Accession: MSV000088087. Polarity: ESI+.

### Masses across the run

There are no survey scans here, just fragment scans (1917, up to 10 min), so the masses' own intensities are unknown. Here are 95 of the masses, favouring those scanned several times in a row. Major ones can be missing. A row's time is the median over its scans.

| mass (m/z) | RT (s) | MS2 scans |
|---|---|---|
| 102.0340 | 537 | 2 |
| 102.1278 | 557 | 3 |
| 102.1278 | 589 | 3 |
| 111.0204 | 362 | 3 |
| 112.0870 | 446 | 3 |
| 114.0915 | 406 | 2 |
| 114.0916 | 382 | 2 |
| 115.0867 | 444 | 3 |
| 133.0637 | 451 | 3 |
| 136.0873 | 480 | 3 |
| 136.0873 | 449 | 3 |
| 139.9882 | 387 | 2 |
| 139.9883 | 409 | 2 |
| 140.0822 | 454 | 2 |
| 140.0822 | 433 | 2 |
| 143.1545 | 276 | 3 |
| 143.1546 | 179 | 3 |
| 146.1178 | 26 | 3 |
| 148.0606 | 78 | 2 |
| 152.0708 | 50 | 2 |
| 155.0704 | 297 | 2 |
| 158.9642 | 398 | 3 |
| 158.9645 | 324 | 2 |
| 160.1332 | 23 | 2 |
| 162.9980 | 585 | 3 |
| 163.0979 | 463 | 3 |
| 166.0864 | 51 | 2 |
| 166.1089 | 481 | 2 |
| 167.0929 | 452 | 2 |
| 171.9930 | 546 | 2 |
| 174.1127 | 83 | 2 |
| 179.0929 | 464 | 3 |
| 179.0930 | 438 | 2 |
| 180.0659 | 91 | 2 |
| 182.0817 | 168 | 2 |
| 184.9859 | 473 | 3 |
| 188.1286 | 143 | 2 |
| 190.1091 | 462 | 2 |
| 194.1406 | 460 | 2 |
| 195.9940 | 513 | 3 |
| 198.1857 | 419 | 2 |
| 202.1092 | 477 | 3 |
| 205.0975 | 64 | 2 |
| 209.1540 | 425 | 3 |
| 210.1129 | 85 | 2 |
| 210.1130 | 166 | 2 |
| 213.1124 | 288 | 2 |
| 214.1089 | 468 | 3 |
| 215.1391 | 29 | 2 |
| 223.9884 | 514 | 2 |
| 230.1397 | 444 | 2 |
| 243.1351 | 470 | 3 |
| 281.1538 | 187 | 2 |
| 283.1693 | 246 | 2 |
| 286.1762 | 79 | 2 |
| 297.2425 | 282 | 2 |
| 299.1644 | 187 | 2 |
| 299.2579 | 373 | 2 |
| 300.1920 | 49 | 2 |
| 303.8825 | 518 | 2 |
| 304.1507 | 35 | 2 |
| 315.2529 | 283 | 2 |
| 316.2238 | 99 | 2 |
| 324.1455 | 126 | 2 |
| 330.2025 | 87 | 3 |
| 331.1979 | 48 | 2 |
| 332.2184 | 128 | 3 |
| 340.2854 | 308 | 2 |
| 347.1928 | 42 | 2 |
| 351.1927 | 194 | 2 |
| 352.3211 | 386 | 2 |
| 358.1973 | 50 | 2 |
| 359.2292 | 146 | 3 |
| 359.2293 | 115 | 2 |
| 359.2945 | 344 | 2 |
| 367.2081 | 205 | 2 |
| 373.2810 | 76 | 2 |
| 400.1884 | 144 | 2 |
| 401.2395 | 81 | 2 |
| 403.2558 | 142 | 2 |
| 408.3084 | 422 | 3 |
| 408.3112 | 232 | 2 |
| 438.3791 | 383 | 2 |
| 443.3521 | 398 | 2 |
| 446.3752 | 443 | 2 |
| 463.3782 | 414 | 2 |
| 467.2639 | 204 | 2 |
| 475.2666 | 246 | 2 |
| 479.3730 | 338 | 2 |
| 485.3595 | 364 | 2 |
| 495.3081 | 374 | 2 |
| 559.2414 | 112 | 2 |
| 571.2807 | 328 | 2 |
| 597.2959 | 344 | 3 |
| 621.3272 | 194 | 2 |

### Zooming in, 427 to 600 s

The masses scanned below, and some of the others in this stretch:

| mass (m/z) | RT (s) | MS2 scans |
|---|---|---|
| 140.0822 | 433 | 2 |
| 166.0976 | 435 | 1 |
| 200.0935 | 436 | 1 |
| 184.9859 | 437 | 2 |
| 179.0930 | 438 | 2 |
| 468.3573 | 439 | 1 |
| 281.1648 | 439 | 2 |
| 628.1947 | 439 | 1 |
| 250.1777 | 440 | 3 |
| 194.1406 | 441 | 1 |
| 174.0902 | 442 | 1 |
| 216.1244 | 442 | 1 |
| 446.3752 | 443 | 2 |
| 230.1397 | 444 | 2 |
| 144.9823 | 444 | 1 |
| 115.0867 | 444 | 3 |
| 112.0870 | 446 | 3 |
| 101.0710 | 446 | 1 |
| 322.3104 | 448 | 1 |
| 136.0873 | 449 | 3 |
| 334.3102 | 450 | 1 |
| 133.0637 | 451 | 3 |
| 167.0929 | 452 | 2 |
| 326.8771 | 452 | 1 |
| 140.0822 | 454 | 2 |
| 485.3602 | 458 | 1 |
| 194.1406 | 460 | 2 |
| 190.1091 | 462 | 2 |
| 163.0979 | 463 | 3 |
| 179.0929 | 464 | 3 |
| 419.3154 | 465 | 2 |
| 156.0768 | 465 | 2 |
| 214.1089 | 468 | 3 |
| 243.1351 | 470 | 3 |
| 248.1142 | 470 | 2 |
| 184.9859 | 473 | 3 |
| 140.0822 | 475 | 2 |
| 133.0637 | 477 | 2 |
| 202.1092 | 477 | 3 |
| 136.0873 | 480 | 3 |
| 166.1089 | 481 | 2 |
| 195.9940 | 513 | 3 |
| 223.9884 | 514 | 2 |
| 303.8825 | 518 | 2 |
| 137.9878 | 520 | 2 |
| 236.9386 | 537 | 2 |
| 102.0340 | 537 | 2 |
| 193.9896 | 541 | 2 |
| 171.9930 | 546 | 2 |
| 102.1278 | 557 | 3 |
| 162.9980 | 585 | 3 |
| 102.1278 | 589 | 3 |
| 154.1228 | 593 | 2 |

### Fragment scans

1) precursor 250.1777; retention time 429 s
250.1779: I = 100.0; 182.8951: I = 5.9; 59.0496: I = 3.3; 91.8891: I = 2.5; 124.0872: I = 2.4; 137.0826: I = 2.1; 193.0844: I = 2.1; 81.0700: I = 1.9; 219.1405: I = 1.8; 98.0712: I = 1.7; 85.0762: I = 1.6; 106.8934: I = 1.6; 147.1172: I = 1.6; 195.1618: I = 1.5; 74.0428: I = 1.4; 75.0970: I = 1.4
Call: Composition C13H25NNaO2+; not identified further. Another ion of the same compound would help confirm this.

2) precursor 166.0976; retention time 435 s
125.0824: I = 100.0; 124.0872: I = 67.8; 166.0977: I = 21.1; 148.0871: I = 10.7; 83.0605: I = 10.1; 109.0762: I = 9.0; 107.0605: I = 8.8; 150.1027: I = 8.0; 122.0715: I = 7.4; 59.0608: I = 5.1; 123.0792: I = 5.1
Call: Likely formula C8H11N3O ([M+H]+, ion C8H12N3O+).

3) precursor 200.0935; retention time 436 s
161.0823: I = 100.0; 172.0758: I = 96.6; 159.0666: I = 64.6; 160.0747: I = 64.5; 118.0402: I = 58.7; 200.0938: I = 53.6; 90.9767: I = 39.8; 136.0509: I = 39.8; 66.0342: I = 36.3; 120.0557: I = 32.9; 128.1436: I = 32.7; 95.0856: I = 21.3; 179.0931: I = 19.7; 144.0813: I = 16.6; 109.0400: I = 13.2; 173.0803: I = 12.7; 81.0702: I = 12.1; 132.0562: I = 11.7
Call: Best ion formula, uncertain: C10H10N5+. The call may need more than this one scan.
Peaks: 66.0342 = C4H4N+; 118.0402 = C6H4N3+; 120.0557 = C6H6N3+; 132.0562 = C7H6N3+; 159.0666 = C8H7N4+; 160.0747 = C8H8N4+•; 161.0823 = C8H9N4+; 200.0938 = precursor

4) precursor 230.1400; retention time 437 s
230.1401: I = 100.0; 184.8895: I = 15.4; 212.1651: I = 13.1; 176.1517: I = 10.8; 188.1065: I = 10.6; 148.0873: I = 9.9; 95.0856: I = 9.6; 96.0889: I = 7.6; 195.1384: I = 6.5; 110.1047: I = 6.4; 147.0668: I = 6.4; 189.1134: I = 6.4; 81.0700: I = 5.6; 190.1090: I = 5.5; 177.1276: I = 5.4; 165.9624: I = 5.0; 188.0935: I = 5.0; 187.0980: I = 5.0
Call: Best ion formula, uncertain: C12H16N5+. The call may need more than this one scan.
Peaks: 81.0700 = C6H9+; 95.0856 = C7H11+; 147.0668 = C7H7N4+; 148.0873 = C8H10N3+; 187.0980 = C10H11N4+; 188.0935 = C9H10N5+; 188.1065 = C10H12N4+•; 189.1134 = C10H13N4+; 190.1090 = C9H12N5+; 230.1401 = precursor

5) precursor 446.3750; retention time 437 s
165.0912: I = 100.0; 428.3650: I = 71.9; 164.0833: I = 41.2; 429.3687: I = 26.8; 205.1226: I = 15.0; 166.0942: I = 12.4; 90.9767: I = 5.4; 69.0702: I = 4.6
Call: Precursor loses H2O to 428.3650. Tentative formulas, best first: C27H48N3O2+ 0.66. Top candidate: [M+H]+ of C27H47N3O2. Assuming C27H48N3O2+: peaks explained: 428.3650 C27H46N3O+, 205.1226 C13H17O2+, 165.0912 C10H13O2+, 69.0702 C5H9+. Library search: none.

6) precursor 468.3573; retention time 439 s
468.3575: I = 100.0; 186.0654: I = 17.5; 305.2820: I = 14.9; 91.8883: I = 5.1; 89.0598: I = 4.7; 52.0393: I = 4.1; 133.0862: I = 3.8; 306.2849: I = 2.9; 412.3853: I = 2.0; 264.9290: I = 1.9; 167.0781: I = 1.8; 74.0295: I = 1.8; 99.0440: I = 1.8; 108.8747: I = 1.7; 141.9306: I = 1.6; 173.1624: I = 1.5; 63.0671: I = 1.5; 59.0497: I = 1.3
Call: Small ions: 133.0862 C6H13O3+, 99.0440 C5H7O2+, 89.0598 C4H9O2+, 59.0497 C3H7O+. Possible markers: 133.0862 (polyethylene glycol unit), 89.0598 (polyethylene glycol unit). No confident formula. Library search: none.

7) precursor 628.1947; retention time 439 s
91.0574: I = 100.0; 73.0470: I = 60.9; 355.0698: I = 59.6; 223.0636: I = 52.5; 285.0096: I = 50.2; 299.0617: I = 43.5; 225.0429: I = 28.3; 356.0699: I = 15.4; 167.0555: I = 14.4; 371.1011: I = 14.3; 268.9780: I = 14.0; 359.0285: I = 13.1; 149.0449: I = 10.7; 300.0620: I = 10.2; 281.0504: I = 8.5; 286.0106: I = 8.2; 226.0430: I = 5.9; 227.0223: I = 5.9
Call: Likely siloxane background ion.

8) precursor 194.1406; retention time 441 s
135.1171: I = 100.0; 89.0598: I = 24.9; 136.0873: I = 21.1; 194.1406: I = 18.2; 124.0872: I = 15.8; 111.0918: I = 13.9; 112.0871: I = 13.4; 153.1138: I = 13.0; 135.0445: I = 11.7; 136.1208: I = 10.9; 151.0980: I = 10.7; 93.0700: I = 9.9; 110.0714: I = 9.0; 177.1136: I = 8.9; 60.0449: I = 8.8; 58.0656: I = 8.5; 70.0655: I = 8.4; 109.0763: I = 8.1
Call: Composition C9H16N5+; not identified further. Another ion of the same compound would help confirm this.

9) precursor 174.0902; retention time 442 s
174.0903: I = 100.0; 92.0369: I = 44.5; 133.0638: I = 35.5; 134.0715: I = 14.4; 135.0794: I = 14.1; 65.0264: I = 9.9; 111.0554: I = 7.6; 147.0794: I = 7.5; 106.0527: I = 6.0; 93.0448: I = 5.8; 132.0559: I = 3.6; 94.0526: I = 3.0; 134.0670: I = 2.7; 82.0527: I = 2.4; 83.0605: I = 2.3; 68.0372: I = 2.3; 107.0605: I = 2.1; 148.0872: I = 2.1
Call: Precursor loses HCN to 147.0794. Small ions: 134.0715 C7H8N3+, 132.0559 C7H6N3+. No confident formula. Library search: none.

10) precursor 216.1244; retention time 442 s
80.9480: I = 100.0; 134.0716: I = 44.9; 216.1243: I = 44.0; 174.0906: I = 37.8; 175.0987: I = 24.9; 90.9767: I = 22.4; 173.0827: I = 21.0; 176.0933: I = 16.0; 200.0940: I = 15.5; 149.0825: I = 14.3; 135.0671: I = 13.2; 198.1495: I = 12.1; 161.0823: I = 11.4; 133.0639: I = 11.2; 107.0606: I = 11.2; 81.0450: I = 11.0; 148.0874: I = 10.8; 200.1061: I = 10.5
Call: Best ion formula, uncertain: C11H14N5+. Another ion of the same compound would help confirm this.
Peaks: 81.0450 = C4H5N2+; 107.0606 = C6H7N2+; 133.0639 = C7H7N3+•; 134.0716 = C7H8N3+; 135.0671 = C6H7N4+; 148.0874 = C8H10N3+; 149.0825 = C7H9N4+; 161.0823 = C8H9N4+; 173.0827 = C9H9N4+; 174.0906 = C9H10N4+•; 175.0987 = C9H11N4+; 176.0933 = C8H10N5+; 200.0940 = C10H10N5+; 200.1061 = C11H12N4+•; 216.1243 = precursor

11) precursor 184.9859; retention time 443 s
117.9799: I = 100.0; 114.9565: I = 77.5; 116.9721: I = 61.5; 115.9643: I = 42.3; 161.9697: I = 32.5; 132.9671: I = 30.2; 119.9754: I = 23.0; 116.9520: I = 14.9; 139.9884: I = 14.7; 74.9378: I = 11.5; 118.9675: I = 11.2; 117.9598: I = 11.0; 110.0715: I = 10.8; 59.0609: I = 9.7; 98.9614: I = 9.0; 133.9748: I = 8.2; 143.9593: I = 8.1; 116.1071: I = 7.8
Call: Likely inorganic or metal-containing ion. A better scan would help confirm this.

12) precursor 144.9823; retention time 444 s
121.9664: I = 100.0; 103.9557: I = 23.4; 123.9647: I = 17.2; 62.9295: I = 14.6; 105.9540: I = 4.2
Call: Likely inorganic or metal-containing ion.

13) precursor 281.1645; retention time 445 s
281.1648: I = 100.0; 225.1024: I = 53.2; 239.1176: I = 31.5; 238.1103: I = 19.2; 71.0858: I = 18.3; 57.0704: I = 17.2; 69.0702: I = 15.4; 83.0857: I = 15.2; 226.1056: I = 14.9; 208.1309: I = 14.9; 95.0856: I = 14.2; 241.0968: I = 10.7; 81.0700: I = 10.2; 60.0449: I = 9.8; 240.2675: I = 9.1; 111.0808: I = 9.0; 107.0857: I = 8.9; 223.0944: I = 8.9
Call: Composition C18H21N2O+; not identified further. A better scan would help confirm this.
Peaks: 57.0704 = C4H9+; 60.0449 = C2H6NO+; 69.0702 = C5H9+; 71.0858 = C5H11+; 81.0700 = C6H9+; 83.0857 = C6H11+; 95.0856 = C7H11+; 107.0857 = C8H11+; 111.0808 = C7H11O+; 225.1024 = C14H13N2O+; 238.1103 = C15H14N2O+•; 239.1176 = C15H15N2O+; 281.1648 = precursor

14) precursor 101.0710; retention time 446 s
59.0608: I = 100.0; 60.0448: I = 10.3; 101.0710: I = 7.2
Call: Likely formula C4H8N2O ([M+H]+, ion C4H9N2O+).
Peaks: 59.0608 = C2H7N2+; 60.0448 = C2H6NO+; 101.0710 = precursor

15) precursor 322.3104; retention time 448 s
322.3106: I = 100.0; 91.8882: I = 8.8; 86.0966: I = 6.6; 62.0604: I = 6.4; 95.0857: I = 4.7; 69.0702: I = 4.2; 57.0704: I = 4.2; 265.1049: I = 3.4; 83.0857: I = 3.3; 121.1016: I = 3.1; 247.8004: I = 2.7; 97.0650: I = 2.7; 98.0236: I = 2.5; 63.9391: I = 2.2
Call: Small ions: 121.1016 C9H13+, 98.0236 C4H4NO2+, 97.0650 C6H9O+, 95.0857 C7H11+, 86.0966 C5H12N+, 83.0857 C6H11+, 69.0702 C5H9+, 62.0604 C2H8NO+, 57.0704 C4H9+. Possible markers: 86.0966 (leucine or isoleucine immonium). No confident formula. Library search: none.

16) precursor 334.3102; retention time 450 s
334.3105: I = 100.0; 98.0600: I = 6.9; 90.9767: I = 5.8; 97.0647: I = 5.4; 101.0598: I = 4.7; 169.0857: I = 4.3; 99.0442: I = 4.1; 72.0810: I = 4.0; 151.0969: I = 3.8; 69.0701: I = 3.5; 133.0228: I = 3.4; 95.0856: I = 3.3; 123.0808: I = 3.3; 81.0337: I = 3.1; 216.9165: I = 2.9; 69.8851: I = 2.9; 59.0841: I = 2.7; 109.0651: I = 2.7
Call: Best ion formula, uncertain: C22H40NO+.

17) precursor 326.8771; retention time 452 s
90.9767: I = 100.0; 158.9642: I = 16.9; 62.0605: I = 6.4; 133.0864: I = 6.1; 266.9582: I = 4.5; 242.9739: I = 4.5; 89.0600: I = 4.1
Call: Likely inorganic or metal-containing ion.

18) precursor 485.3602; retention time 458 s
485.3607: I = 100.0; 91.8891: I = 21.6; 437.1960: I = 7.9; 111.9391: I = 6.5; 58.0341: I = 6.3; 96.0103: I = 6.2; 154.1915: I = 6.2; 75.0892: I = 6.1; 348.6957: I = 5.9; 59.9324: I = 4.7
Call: Composition C29H50NaO4+; not identified further. Another ion of the same compound would help confirm this.

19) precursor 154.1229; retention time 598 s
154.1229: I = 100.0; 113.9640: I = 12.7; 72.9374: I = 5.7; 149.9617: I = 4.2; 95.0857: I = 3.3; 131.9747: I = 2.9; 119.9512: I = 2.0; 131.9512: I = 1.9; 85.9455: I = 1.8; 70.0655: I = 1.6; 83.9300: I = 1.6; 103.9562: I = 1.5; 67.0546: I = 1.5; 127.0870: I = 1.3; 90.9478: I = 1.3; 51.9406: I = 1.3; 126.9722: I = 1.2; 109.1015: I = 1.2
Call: Likely inorganic or metal-containing ion.

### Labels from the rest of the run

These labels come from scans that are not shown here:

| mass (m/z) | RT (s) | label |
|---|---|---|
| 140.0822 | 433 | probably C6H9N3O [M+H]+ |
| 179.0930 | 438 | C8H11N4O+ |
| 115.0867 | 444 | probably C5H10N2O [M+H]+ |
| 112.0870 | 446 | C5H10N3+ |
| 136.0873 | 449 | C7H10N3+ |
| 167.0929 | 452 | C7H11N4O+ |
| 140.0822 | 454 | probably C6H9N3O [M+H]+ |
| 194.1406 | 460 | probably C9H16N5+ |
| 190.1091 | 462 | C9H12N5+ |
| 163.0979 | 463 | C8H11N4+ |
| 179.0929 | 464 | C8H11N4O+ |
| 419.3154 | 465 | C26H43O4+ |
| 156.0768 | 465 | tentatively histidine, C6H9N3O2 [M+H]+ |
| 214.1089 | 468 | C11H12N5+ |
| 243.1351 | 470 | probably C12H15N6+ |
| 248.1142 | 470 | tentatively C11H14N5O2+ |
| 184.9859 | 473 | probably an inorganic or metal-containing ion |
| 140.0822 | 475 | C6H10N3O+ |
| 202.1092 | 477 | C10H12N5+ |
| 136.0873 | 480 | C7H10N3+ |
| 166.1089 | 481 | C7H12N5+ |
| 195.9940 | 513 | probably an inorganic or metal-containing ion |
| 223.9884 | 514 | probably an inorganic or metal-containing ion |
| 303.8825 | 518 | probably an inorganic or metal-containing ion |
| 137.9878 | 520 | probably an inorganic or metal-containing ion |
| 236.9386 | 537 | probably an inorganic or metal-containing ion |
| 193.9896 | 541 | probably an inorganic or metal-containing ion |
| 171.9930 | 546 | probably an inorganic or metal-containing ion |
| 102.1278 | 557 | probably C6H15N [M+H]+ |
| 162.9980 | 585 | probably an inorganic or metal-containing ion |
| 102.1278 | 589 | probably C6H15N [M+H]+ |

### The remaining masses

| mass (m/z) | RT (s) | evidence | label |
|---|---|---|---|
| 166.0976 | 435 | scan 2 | probably C8H11N3O [M+H]+ |
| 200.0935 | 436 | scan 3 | tentatively C10H10N5+ |
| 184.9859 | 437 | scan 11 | probably an inorganic or metal-containing ion |
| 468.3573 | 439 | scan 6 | unknown |
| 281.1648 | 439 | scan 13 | probably C18H21N2O+ |
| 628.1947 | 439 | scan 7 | probably a siloxane background ion |
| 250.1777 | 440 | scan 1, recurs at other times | probably C13H25NNaO2+ (perhaps background, or a peak's tail) |
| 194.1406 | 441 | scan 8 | probably C9H16N5+ |
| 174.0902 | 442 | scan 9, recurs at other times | unknown (perhaps background, or a peak's tail) |
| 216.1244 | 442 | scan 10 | tentatively C11H14N5+ |
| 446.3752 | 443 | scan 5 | unknown |
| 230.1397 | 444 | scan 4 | tentatively C12H16N5+ |
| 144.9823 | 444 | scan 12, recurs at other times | probably an inorganic or metal-containing ion (perhaps background, or a peak's tail) |
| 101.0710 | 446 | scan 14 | probably C4H8N2O [M+H]+ |
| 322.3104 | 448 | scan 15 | unknown |
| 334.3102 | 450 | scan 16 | tentatively C22H40NO+ |
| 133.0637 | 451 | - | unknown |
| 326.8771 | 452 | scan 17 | probably an inorganic or metal-containing ion |
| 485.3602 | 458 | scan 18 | probably C29H50NaO4+ |
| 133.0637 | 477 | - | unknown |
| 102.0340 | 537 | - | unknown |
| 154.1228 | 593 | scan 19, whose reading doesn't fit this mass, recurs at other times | unknown (perhaps background, or a peak's tail) |